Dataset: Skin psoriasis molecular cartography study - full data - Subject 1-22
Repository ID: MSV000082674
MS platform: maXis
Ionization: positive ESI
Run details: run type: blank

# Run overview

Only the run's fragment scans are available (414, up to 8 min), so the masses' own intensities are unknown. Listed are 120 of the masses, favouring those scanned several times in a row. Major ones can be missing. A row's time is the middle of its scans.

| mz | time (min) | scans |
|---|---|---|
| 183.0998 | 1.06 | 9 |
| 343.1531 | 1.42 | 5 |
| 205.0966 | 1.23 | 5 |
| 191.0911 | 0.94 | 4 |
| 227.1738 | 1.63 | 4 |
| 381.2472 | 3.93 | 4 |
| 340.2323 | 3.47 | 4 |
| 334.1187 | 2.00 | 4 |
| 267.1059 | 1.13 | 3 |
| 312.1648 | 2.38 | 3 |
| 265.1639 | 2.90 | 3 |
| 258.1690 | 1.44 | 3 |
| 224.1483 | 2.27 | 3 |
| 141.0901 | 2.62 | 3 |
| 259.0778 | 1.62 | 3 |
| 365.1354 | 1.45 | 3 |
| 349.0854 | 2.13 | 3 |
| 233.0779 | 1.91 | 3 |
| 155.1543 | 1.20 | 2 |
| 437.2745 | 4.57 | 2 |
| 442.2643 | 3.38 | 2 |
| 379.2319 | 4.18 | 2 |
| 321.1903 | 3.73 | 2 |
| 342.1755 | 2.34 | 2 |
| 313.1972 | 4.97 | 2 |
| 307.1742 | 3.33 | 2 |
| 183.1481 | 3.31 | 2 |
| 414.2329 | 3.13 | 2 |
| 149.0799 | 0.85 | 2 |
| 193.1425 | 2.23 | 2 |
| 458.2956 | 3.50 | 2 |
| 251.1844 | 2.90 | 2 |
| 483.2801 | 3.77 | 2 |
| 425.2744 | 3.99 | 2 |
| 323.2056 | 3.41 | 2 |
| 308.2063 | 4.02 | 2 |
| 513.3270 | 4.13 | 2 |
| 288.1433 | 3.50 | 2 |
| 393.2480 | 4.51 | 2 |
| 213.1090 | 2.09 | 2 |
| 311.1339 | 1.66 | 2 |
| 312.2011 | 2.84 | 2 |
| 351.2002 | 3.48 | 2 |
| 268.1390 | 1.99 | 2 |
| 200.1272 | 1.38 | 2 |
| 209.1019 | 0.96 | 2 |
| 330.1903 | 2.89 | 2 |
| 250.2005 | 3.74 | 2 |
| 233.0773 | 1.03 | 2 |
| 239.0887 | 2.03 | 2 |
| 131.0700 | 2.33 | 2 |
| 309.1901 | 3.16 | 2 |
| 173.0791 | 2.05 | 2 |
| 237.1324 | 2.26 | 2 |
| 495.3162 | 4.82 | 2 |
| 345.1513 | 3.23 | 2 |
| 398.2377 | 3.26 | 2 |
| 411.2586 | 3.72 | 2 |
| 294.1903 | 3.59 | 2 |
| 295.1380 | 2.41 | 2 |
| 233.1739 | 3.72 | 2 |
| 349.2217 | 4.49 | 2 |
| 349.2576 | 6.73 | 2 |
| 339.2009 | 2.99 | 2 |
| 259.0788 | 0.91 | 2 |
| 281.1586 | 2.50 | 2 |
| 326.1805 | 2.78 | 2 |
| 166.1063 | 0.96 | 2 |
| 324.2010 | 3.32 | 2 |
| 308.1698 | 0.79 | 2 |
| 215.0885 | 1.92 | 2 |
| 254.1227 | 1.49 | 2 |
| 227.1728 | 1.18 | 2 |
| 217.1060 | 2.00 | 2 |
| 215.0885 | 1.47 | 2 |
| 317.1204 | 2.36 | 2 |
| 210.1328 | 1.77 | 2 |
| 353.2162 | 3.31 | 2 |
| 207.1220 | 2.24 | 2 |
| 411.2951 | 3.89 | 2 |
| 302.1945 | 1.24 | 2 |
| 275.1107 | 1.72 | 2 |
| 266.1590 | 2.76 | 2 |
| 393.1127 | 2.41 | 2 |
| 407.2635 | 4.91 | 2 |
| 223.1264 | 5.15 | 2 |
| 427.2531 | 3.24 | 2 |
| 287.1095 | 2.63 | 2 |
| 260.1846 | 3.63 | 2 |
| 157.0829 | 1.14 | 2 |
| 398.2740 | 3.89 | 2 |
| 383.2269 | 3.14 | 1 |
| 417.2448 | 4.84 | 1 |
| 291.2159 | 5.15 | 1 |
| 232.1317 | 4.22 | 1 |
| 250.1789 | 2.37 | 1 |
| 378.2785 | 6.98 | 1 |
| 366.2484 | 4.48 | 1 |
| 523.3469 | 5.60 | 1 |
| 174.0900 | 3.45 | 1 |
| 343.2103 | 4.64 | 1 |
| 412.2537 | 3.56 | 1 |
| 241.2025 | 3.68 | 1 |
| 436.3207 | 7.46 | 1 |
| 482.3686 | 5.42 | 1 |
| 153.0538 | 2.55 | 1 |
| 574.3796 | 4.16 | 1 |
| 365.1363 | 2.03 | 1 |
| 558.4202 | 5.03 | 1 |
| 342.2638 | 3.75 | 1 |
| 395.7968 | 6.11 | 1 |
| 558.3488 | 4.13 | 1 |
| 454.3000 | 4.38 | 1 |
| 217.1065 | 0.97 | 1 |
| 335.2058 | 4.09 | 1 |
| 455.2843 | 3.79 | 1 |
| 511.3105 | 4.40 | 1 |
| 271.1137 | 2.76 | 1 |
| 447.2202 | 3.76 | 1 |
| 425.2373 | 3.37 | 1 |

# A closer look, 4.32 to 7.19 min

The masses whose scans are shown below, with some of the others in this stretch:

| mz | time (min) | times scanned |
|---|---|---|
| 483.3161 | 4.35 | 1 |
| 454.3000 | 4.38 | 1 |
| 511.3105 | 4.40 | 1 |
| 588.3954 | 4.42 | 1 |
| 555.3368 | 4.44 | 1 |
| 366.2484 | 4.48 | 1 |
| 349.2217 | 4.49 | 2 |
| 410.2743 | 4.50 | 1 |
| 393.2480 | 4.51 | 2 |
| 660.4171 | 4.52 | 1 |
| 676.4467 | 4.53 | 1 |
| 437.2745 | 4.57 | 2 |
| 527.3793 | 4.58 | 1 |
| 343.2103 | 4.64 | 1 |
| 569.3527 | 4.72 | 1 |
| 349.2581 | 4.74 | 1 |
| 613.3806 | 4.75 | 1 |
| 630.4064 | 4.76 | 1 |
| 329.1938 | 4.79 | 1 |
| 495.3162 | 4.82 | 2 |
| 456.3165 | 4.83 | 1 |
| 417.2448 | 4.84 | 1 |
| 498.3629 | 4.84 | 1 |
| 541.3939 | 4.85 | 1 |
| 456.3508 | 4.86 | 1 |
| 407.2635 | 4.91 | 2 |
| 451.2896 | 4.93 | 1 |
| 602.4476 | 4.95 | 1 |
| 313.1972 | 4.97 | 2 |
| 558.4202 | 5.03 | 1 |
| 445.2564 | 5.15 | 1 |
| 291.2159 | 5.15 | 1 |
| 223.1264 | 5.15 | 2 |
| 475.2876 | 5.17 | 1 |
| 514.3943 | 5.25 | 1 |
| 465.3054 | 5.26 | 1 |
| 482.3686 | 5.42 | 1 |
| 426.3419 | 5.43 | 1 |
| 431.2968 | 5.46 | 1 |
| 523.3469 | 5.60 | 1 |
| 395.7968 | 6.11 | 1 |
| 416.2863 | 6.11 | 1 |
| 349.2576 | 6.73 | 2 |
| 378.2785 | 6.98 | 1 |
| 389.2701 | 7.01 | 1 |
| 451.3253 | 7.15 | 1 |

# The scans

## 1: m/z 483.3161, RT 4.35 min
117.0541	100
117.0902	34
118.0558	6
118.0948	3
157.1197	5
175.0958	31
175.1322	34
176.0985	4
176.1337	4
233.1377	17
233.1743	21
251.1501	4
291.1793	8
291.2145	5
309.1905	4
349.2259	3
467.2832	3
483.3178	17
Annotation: C23H47O10+; most likely C23H46O10 as [M+H]+. No structure assigned.
Assigned peaks: 117.0541: C5H9O3+; 117.0902: C6H13O2+; 175.0958: C8H15O4+; 175.1322: C9H19O3+; 233.1377: C11H21O5+; 233.1743: C12H25O4+; 291.1793: C14H27O6+; 291.2145: C15H31O5+; 309.1905: C14H29O7+; 483.3178: precursor
Possible structures for C23H46O10 [M+H]+ (probability): CC(O)COC(C)COC(C)COC(C)COC(C)COC(C)COC(C)COCC(=O)O (in silico), p=0.06; CC(CO)OCC(C)OCC(C)OCC(C)OCC(C)OCC(C)OCC(C)OCC(=O)O (in silico), p=0.04; something else, p=0.90

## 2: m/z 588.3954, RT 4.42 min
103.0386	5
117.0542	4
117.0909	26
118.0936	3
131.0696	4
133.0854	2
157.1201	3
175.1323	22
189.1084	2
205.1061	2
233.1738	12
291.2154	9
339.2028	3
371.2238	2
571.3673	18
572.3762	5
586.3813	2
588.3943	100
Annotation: C27H58NO12+; most likely C27H54O12 as [M+NH4]+. No structure assigned.
Assigned peaks: 103.0386: C4H7O3+; 117.0542: C5H9O3+; 117.0909: C6H13O2+; 131.0696: C6H11O3+; 133.0854: C6H13O3+; 175.1323: C9H19O3+; 205.1061: C9H17O5+; 233.1738: C12H25O4+; 291.2154: C15H31O5+; 339.2028: C15H31O8+; 571.3673: C27H55O12+ (NH3 lost); 588.3943: precursor

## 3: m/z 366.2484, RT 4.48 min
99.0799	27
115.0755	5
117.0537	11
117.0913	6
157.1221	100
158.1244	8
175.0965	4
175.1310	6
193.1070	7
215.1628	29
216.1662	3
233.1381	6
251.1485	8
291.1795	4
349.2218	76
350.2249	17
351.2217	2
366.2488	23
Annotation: C17H36NO7+; most likely C17H32O7 as [M+NH4]+. No structure assigned.
Assigned peaks: 99.0799: C6H11O+; 115.0755: C6H11O2+; 117.0537: C5H9O3+; 117.0913: C6H13O2+; 157.1221: C9H17O2+; 175.0965: C8H15O4+; 193.1070: C8H17O5+; 215.1628: C12H23O3+; 233.1381: C11H21O5+; 251.1485: C11H23O6+; 291.1795: C14H27O6+ (C3H9NO lost); 349.2218: C17H33O7+ (NH3 lost); 366.2488: precursor

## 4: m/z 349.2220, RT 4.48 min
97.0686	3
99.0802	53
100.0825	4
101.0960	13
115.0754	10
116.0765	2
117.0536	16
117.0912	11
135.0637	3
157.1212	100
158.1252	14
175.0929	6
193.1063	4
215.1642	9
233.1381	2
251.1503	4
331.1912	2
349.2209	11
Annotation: Comes out with scan 3, and together they fit one molecule, C17H32O7, as [M+NH4]+ there and [M+H]+ here. So this ion is probably C17H33O7+.
Assigned peaks: 99.0802: C6H11O+; 101.0960: C6H13O+; 115.0754: C6H11O2+; 117.0536: C5H9O3+; 117.0912: C6H13O2+; 157.1212: C9H17O2+; 215.1642: C12H23O3+; 251.1503: C11H23O6+ (C6H10O lost); 349.2209: precursor

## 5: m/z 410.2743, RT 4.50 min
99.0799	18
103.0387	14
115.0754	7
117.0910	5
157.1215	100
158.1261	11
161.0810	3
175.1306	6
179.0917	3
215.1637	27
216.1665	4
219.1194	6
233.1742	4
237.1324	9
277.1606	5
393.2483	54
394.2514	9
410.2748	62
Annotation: C19H40NO8+; most likely C19H36O8 as [M+NH4]+. No structure assigned. Class: Carboxylic acids and derivatives.
Assigned peaks: 99.0799: C6H11O+; 103.0387: C4H7O3+; 115.0754: C6H11O2+; 117.0910: C6H13O2+; 157.1215: C9H17O2+; 215.1637: C12H23O3+; 233.1742: C12H25O4+; 237.1324: C10H21O6+; 393.2483: C19H37O8+ (NH3 lost); 410.2748: precursor

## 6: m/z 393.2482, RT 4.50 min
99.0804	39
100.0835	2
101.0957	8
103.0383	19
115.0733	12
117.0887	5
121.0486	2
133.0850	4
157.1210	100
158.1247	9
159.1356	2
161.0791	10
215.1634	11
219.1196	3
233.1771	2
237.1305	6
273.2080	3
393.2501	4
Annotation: Elutes with scan 5, and together they fit one molecule, C19H36O8, as [M+NH4]+ there and [M+H]+ here. The ion is then C19H37O8+.
Assigned peaks: 99.0804: C6H11O+; 101.0957: C6H13O+; 103.0383: C4H7O3+; 133.0850: C6H13O3+; 157.1210: C9H17O2+; 215.1634: C12H23O3+; 393.2501: precursor

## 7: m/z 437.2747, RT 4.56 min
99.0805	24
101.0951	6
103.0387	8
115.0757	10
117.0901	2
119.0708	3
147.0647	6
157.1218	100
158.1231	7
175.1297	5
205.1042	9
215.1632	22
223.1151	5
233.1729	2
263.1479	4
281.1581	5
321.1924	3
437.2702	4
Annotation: C21H41O9+; most likely C21H40O9 as [M+H]+. No structure assigned.
Assigned peaks: 99.0805: C6H11O+; 101.0951: C6H13O+; 103.0387: C4H7O3+; 115.0757: C6H11O2+; 147.0647: C6H11O4+; 157.1218: C9H17O2+; 215.1632: C12H23O3+; 281.1581: C12H25O7+; 437.2702: precursor
Possible structures for C21H40O9 [M+H]+ (probability): C=CCOCC(C)OCC(C)OCC(C)OCC(C)OCCOCCOCC(=O)O (in silico), p=0.10; something else, p=0.90

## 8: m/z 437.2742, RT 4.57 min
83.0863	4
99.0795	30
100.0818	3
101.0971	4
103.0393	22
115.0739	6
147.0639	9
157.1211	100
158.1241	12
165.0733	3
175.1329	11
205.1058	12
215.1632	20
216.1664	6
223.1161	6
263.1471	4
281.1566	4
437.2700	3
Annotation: C21H41O9+; most likely C21H40O9 as [M+H]+. No structure assigned.
Assigned peaks: 99.0795: C6H11O+; 103.0393: C4H7O3+; 147.0639: C6H11O4+; 157.1211: C9H17O2+; 175.1329: C9H19O3+; 205.1058: C9H17O5+; 215.1632: C12H23O3+; 223.1161: C9H19O6+; 263.1471: C12H23O6+; 437.2700: precursor
Possible structures for C21H40O9 [M+H]+ (probability): C=CCOCC(C)OCC(C)OCC(C)OCC(C)OCCOCCOCC(=O)O (in silico), p=0.10; something else, p=0.90

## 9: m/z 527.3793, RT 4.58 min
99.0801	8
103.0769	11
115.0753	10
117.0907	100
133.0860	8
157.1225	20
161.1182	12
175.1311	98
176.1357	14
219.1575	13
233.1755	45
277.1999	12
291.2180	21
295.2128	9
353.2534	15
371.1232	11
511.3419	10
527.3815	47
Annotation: C26H55O10+; most likely C26H54O10 as [M+H]+. No structure assigned.
Assigned peaks: 99.0801: C6H11O+; 115.0753: C6H11O2+; 117.0907: C6H13O2+; 133.0860: C6H13O3+; 157.1225: C9H17O2+; 161.1182: C8H17O3+; 219.1575: C11H23O4+; 233.1755: C12H25O4+; 277.1999: C14H29O5+; 291.2180: C15H31O5+; 295.2128: C14H31O6+; 353.2534: C17H37O7+; 527.3815: precursor

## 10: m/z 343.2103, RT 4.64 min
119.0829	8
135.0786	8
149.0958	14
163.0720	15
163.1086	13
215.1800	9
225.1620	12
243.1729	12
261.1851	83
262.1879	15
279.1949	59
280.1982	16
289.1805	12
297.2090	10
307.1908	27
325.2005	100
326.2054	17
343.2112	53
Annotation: Composition C18H31O6+; not identified further.
Assigned peaks: 149.0958: C10H13O+; 215.1800: C16H23+; 225.1620: C17H21+; 243.1729: C17H23O+; 261.1851: C17H25O2+; 279.1949: C17H27O3+ (CH2O2 + H2O lost); 289.1805: C18H25O3+ (3 H2O lost); 307.1908: C18H27O4+ (2 H2O lost); 325.2005: C18H29O5+ (H2O lost); 343.2112: precursor

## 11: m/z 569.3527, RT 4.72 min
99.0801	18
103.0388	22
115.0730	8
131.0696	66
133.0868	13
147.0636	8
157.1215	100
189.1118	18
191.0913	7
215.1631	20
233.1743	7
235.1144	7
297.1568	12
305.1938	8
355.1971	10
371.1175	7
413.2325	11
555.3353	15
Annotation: C27H53O12+; most likely C27H52O12 as [M+H]+. No structure assigned.
Assigned peaks: 99.0801: C6H11O+; 103.0388: C4H7O3+; 131.0696: C6H11O3+; 133.0868: C6H13O3+; 157.1215: C9H17O2+; 189.1118: C9H17O4+; 191.0913: C8H15O5+; 215.1631: C12H23O3+; 233.1743: C12H25O4+; 305.1938: C15H29O6+; 355.1971: C15H31O9+; 371.1175: C13H23O12+; 555.3353: C26H51O12+ (CH2 lost)

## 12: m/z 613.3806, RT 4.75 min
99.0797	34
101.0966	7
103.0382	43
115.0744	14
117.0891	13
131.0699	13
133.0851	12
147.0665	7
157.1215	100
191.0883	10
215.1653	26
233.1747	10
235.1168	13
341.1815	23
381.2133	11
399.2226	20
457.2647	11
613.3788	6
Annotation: C29H57O13+; most likely C29H56O13 as [M+H]+. No structure assigned.
Assigned peaks: 99.0797: C6H11O+; 101.0966: C6H13O+; 103.0382: C4H7O3+; 115.0744: C6H11O2+; 131.0699: C6H11O3+; 133.0851: C6H13O3+; 157.1215: C9H17O2+; 215.1653: C12H23O3+; 233.1747: C12H25O4+; 235.1168: C10H19O6+; 341.1815: C14H29O9+; 381.2133: C17H33O9+; 399.2226: C17H35O10+; 457.2647: C20H41O11+; 613.3788: precursor

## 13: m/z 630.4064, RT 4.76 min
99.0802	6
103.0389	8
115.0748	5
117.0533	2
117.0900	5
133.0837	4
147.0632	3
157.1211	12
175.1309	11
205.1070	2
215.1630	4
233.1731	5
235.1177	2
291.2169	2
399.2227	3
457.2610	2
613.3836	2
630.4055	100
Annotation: Elutes with scan 12, and together they fit one molecule, C29H56O13, as [M+H]+ there and [M+NH4]+ here. So this ion is probably C29H60NO13+.
Assigned peaks: 99.0802: C6H11O+; 103.0389: C4H7O3+; 115.0748: C6H11O2+; 117.0533: C5H9O3+; 117.0900: C6H13O2+; 157.1211: C9H17O2+; 205.1070: C9H17O5+; 215.1630: C12H23O3+; 233.1731: C12H25O4+; 235.1177: C10H19O6+; 291.2169: C15H31O5+; 399.2227: C17H35O10+; 457.2610: C20H41O11+; 613.3836: C29H57O13+ (NH3 lost); 630.4055: precursor

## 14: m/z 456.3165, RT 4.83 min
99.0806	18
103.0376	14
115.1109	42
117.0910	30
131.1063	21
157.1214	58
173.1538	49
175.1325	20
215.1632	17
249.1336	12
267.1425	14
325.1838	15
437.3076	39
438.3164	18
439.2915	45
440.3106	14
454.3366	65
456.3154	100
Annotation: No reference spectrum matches. Formula: undetermined. Losses from the precursor: NH3 to 439.2915.

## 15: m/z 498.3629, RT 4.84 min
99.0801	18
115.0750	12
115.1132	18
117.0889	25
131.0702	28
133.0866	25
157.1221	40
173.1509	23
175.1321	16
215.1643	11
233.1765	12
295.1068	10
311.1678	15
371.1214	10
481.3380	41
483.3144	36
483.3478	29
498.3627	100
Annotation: Tentative composition C24H52NO9+. This spectrum alone may not be enough to confirm it.
Assigned peaks: 99.0801: C6H11O+; 115.0750: C6H11O2+; 131.0702: C6H11O3+; 133.0866: C6H13O3+; 157.1221: C9H17O2+; 175.1321: C9H19O3+; 215.1643: C12H23O3+; 233.1765: C15H23NO+•; 311.1678: C13H27O8+; 481.3380: C24H49O9+ (NH3 lost); 498.3627: precursor

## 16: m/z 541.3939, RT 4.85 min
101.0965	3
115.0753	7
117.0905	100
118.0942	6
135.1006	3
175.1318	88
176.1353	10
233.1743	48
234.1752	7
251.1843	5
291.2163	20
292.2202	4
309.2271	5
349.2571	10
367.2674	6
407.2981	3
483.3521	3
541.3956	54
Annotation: [M+H]+ of C27H56O10, probably PPG (9), CC(O)COC(C)COC(C)COC(C)COC(C)COC(C)COC(C)COC(C)COC(C)CO.
Assigned peaks: 115.0753: C6H11O2+; 117.0905: C6H13O2+; 175.1318: C9H19O3+; 233.1743: C12H25O4+; 251.1843: C12H27O5+; 291.2163: C15H31O5+; 309.2271: C15H33O6+; 349.2571: C18H37O6+; 367.2674: C18H39O7+; 541.3956: precursor
Possible structures for C27H56O10 [M+H]+ (probability): PPG (9), CC(O)COC(C)COC(C)COC(C)COC(C)COC(C)COC(C)COC(C)COC(C)CO, p=0.82; something else, p=0.18

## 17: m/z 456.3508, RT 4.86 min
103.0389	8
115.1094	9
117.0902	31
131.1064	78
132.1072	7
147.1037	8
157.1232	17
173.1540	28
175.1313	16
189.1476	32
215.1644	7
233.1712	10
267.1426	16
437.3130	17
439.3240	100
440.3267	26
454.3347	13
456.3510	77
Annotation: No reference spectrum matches. Tentative formulas, best first: C26H50NO3S+ 0.72. Under C26H50NO3S+: assigned ions: 439.3240 C26H47O3S+, 215.1644 C12H23O3+, 189.1476 C10H21O3+, 175.1313 C9H19O3+, 173.1540 C10H21O2+, 157.1232 C9H17O2+, 131.1064 C7H15O2+, 117.0902 C6H13O2+, 103.0389 C4H7O3+. Losses from the precursor: NH3 to 439.3240.

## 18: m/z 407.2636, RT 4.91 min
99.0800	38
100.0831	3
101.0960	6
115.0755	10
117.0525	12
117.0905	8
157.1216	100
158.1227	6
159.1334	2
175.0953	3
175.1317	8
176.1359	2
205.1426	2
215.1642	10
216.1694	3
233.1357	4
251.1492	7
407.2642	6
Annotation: C20H39O8+; most likely C20H38O8 as [M+H]+. No structure assigned.
Assigned peaks: 99.0800: C6H11O+; 101.0960: C6H13O+; 115.0755: C6H11O2+; 117.0905: C6H13O2+; 157.1216: C9H17O2+; 175.1317: C9H19O3+; 215.1642: C12H23O3+; 251.1492: C11H23O6+; 407.2642: precursor

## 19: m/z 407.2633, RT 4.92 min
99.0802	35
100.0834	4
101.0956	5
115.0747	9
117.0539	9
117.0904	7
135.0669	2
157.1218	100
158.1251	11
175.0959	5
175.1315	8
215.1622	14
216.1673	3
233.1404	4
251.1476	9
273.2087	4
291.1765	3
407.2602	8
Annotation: C20H39O8+; most likely C20H38O8 as [M+H]+. No structure assigned.
Assigned peaks: 99.0802: C6H11O+; 101.0956: C6H13O+; 115.0747: C6H11O2+; 117.0539: C5H9O3+; 117.0904: C6H13O2+; 157.1218: C9H17O2+; 175.0959: C8H15O4+; 175.1315: C9H19O3+; 251.1476: C11H23O6+; 407.2602: precursor

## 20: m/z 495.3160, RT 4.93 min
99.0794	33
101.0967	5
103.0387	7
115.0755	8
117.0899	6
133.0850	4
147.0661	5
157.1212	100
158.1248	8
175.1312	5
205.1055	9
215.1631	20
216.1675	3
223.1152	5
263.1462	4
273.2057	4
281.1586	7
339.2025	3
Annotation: C24H47O10+; most likely C24H46O10 as [M+H]+. No structure assigned.
Assigned peaks: 99.0794: C6H11O+; 101.0967: C6H13O+; 103.0387: C4H7O3+; 115.0755: C6H11O2+; 117.0899: C6H13O2+; 133.0850: C6H13O3+; 147.0661: C6H11O4+; 157.1212: C9H17O2+; 205.1055: C9H17O5+; 215.1631: C12H23O3+; 281.1586: C12H25O7+

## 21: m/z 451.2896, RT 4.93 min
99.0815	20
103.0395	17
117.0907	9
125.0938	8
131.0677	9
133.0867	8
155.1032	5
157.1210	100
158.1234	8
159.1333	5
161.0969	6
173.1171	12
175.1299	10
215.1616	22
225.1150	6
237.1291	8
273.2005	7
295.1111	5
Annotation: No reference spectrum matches. Formula: undetermined. Low-mass fragments fit 103.0395 C4H7O3+, 99.0815 C6H11O+.

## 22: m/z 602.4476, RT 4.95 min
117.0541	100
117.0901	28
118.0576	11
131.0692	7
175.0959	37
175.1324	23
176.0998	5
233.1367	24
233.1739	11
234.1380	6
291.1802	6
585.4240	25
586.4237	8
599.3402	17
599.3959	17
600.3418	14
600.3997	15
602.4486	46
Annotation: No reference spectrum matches. Formula: undetermined. Losses from the precursor: NH3 to 585.4240. Low-mass fragments fit 117.0541 C5H9O3+.

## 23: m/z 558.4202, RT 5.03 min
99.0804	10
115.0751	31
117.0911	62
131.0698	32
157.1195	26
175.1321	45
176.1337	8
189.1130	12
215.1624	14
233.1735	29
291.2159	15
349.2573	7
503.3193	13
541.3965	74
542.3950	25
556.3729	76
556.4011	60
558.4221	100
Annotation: Tentative composition C27H60NO10+.
Assigned peaks: 99.0804: C6H11O+; 115.0751: C6H11O2+; 117.0911: C6H13O2+; 131.0698: C6H11O3+; 175.1321: C9H19O3+; 189.1130: C9H17O4+; 215.1624: C12H23O3+; 233.1735: C12H25O4+; 291.2159: C15H31O5+; 541.3965: C27H57O10+ (NH3 lost); 558.4221: precursor
Possible structures for C27H56O10 [M+NH4]+ (probability): PPG (9), CC(O)COC(C)COC(C)COC(C)COC(C)COC(C)COC(C)COC(C)COC(C)CO, p=0.18; something else, p=0.82

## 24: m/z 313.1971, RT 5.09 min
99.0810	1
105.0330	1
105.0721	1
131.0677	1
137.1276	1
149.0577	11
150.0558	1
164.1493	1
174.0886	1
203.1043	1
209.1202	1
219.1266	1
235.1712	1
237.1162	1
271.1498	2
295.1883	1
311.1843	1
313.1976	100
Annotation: Tentative composition C15H30NaO5+. This ion alone may not settle the call.
Assigned peaks: 99.0810: C6H11O+; 105.0330: C7H5O+; 271.1498: C12H24NaO5+ (C3H6 lost); 295.1883: C15H28NaO4+ (H2O lost); 313.1976: precursor

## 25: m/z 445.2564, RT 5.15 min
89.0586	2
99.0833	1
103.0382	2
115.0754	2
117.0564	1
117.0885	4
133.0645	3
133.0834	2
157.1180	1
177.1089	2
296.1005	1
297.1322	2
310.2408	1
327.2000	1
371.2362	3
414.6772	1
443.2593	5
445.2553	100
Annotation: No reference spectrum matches. Formula: undetermined. Low-mass fragments fit 103.0382 C4H7O3+, 89.0586 C4H9O2+. Possible markers: 89.0586 (polyethylene glycol unit).

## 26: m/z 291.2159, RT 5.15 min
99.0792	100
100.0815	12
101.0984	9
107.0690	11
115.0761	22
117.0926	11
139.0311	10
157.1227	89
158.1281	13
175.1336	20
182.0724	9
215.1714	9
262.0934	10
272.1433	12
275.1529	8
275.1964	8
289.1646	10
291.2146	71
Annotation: Tentative composition C15H31O5+.
Assigned peaks: 99.0792: C6H11O+; 107.0690: C4H11O3+; 115.0761: C6H11O2+; 157.1227: C9H17O2+; 175.1336: C9H19O3+; 291.2146: precursor

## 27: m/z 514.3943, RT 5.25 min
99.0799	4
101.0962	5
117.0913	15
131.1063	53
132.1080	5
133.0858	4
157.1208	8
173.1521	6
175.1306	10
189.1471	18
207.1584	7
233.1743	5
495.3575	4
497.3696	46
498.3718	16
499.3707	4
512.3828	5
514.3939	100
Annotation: Tentative composition C25H56NO9+. This spectrum alone may not be enough to confirm it.
Assigned peaks: 99.0799: C6H11O+; 101.0962: C6H13O+; 117.0913: C6H13O2+; 131.1063: C7H15O2+; 133.0858: C6H13O3+; 173.1521: C10H21O2+; 189.1471: C10H21O3+; 207.1584: C10H23O4+; 233.1743: C12H25O4+; 497.3696: C25H53O9+ (NH3 lost); 514.3939: precursor
Possible structures for C25H52O9 [M+NH4]+ (probability): CCCCCCCCCOCCOCCOCCOCCOCCOCCOCCOCCO, p=0.25; something else, p=0.75

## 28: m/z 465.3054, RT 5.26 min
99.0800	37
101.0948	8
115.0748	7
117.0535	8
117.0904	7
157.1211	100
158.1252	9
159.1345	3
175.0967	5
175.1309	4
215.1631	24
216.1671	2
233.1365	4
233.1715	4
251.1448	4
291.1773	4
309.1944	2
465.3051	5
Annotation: C23H45O9+; most likely C23H44O9 as [M+H]+. No structure assigned.
Assigned peaks: 99.0800: C6H11O+; 101.0948: C6H13O+; 115.0748: C6H11O2+; 117.0535: C5H9O3+; 117.0904: C6H13O2+; 157.1211: C9H17O2+; 175.0967: C8H15O4+; 215.1631: C12H23O3+; 465.3051: precursor

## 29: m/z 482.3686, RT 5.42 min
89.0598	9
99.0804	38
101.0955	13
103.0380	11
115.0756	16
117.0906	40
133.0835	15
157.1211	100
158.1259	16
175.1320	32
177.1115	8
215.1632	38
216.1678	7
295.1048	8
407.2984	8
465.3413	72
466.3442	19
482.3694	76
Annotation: C24H52NO8+; most likely C24H48O8 as [M+NH4]+. No structure assigned.
Assigned peaks: 89.0598: C4H9O2+; 99.0804: C6H11O+; 101.0955: C6H13O+; 103.0380: C4H7O3+; 115.0756: C6H11O2+; 117.0906: C6H13O2+; 157.1211: C9H17O2+; 175.1320: C9H19O3+; 177.1115: C8H17O4+; 215.1632: C12H23O3+; 407.2984: C21H43O7+ (C3H9NO lost); 465.3413: C24H49O8+ (NH3 lost); 482.3694: precursor

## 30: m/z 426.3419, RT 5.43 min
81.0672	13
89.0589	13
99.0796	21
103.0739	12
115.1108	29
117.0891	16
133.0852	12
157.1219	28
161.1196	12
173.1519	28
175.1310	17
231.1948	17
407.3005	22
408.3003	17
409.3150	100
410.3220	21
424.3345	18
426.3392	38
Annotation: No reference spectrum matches. Formula: undetermined. Losses from the precursor: NH3 to 409.3150. Low-mass fragments fit 89.0589 C4H9O2+.

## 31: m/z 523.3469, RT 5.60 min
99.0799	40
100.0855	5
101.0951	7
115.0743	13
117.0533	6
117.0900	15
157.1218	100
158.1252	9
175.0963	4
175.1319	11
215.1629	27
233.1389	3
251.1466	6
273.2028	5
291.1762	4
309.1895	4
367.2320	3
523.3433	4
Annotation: C26H51O10+; most likely C26H50O10 as [M+H]+. No structure assigned.
Assigned peaks: 99.0799: C6H11O+; 101.0951: C6H13O+; 115.0743: C6H11O2+; 117.0533: C5H9O3+; 117.0900: C6H13O2+; 157.1218: C9H17O2+; 175.0963: C8H15O4+; 175.1319: C9H19O3+; 215.1629: C12H23O3+; 309.1895: C14H29O7+; 523.3433: precursor

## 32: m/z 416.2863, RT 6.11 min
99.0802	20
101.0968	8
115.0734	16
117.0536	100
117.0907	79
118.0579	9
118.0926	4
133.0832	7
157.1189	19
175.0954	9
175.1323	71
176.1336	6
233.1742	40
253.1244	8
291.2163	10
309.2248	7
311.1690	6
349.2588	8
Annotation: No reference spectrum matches. Formula: undetermined. Low-mass fragments fit 117.0536 C5H9O3+, 101.0968 C6H13O+.

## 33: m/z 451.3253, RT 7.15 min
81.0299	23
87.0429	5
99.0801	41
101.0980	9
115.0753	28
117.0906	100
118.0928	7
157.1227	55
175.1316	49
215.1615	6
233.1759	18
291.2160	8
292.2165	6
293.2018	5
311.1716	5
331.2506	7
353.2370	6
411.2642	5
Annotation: C23H47O8+; most likely C23H46O8 as [M+H]+. No structure assigned.
Assigned peaks: 87.0429: C4H7O2+; 99.0801: C6H11O+; 115.0753: C6H11O2+; 117.0906: C6H13O2+; 157.1227: C9H17O2+; 175.1316: C9H19O3+; 233.1759: C12H25O4+; 291.2160: C15H31O5+; 311.1716: C13H27O8+

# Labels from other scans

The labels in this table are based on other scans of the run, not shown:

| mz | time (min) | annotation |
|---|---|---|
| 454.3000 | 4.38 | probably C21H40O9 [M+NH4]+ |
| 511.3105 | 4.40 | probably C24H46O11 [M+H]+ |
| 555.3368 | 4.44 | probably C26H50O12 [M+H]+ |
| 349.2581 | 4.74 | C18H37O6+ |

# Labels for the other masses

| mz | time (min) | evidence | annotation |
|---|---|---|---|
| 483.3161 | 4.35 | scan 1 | probably C23H46O10 [M+H]+ |
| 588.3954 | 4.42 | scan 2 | probably C27H54O12 [M+NH4]+ |
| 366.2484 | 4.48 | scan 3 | probably C17H32O7 [M+NH4]+ |
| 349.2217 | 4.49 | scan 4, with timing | probably [M+H]+ of the molecule that gives 366.2484 (C17H32O7) |
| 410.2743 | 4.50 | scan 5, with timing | probably [M+NH4]+ of the molecule that gives 393.2480 (C19H36O8) |
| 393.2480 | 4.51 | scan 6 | probably C19H36O8 [M+H]+ |
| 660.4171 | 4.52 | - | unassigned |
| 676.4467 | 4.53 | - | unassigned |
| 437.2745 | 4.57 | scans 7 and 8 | probably C21H40O9 [M+H]+ |
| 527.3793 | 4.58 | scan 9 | probably C26H54O10 [M+H]+ |
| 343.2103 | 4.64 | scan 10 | C18H31O6+ |
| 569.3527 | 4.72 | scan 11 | probably C27H52O12 [M+H]+ |
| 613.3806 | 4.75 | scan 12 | probably C29H56O13 [M+H]+ |
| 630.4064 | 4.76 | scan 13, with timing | probably [M+NH4]+ of the molecule that gives 613.3806 (C29H56O13) |
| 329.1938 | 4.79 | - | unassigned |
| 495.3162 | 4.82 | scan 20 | probably C24H46O10 [M+H]+ |
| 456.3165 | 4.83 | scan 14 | unassigned |
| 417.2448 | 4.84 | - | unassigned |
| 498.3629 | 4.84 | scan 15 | tentatively C24H52NO9+ |
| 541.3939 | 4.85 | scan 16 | likely PPG (9), C27H56O10 [M+H]+, usually a lab contaminant |
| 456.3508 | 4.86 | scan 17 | unassigned |
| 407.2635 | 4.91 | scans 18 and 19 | probably C20H38O8 [M+H]+ |
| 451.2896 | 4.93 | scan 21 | unassigned |
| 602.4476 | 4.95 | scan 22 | unassigned |
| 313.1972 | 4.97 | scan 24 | tentatively C15H30NaO5+ |
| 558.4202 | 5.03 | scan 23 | tentatively C27H60NO10+ |
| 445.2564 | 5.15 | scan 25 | unassigned |
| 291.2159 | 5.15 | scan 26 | tentatively C15H31O5+ |
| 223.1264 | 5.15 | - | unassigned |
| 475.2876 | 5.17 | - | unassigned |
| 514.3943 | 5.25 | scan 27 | tentatively C25H56NO9+ |
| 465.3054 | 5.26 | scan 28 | probably C23H44O9 [M+H]+ |
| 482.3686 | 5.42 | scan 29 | probably C24H48O8 [M+NH4]+ |
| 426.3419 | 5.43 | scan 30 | unassigned |
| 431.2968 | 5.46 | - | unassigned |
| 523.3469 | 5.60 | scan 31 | probably C26H50O10 [M+H]+ |
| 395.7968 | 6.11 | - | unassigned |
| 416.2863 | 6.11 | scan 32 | unassigned |
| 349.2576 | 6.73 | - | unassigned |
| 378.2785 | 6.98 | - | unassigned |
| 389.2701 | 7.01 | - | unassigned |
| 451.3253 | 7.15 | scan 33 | probably C23H46O8 [M+H]+ |

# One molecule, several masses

- At 4.48 min, 2 masses probably come from one molecule, C17H32O7: 366.2484 [M+NH4]+ and 349.2217 [M+H]+.
- At 4.51 min, 2 masses probably come from one molecule, C19H36O8: 393.2480 [M+H]+ and 410.2743 [M+NH4]+.
- At 4.75 min, 2 masses probably come from one molecule, C29H56O13: 613.3806 [M+H]+ and 630.4064 [M+NH4]+.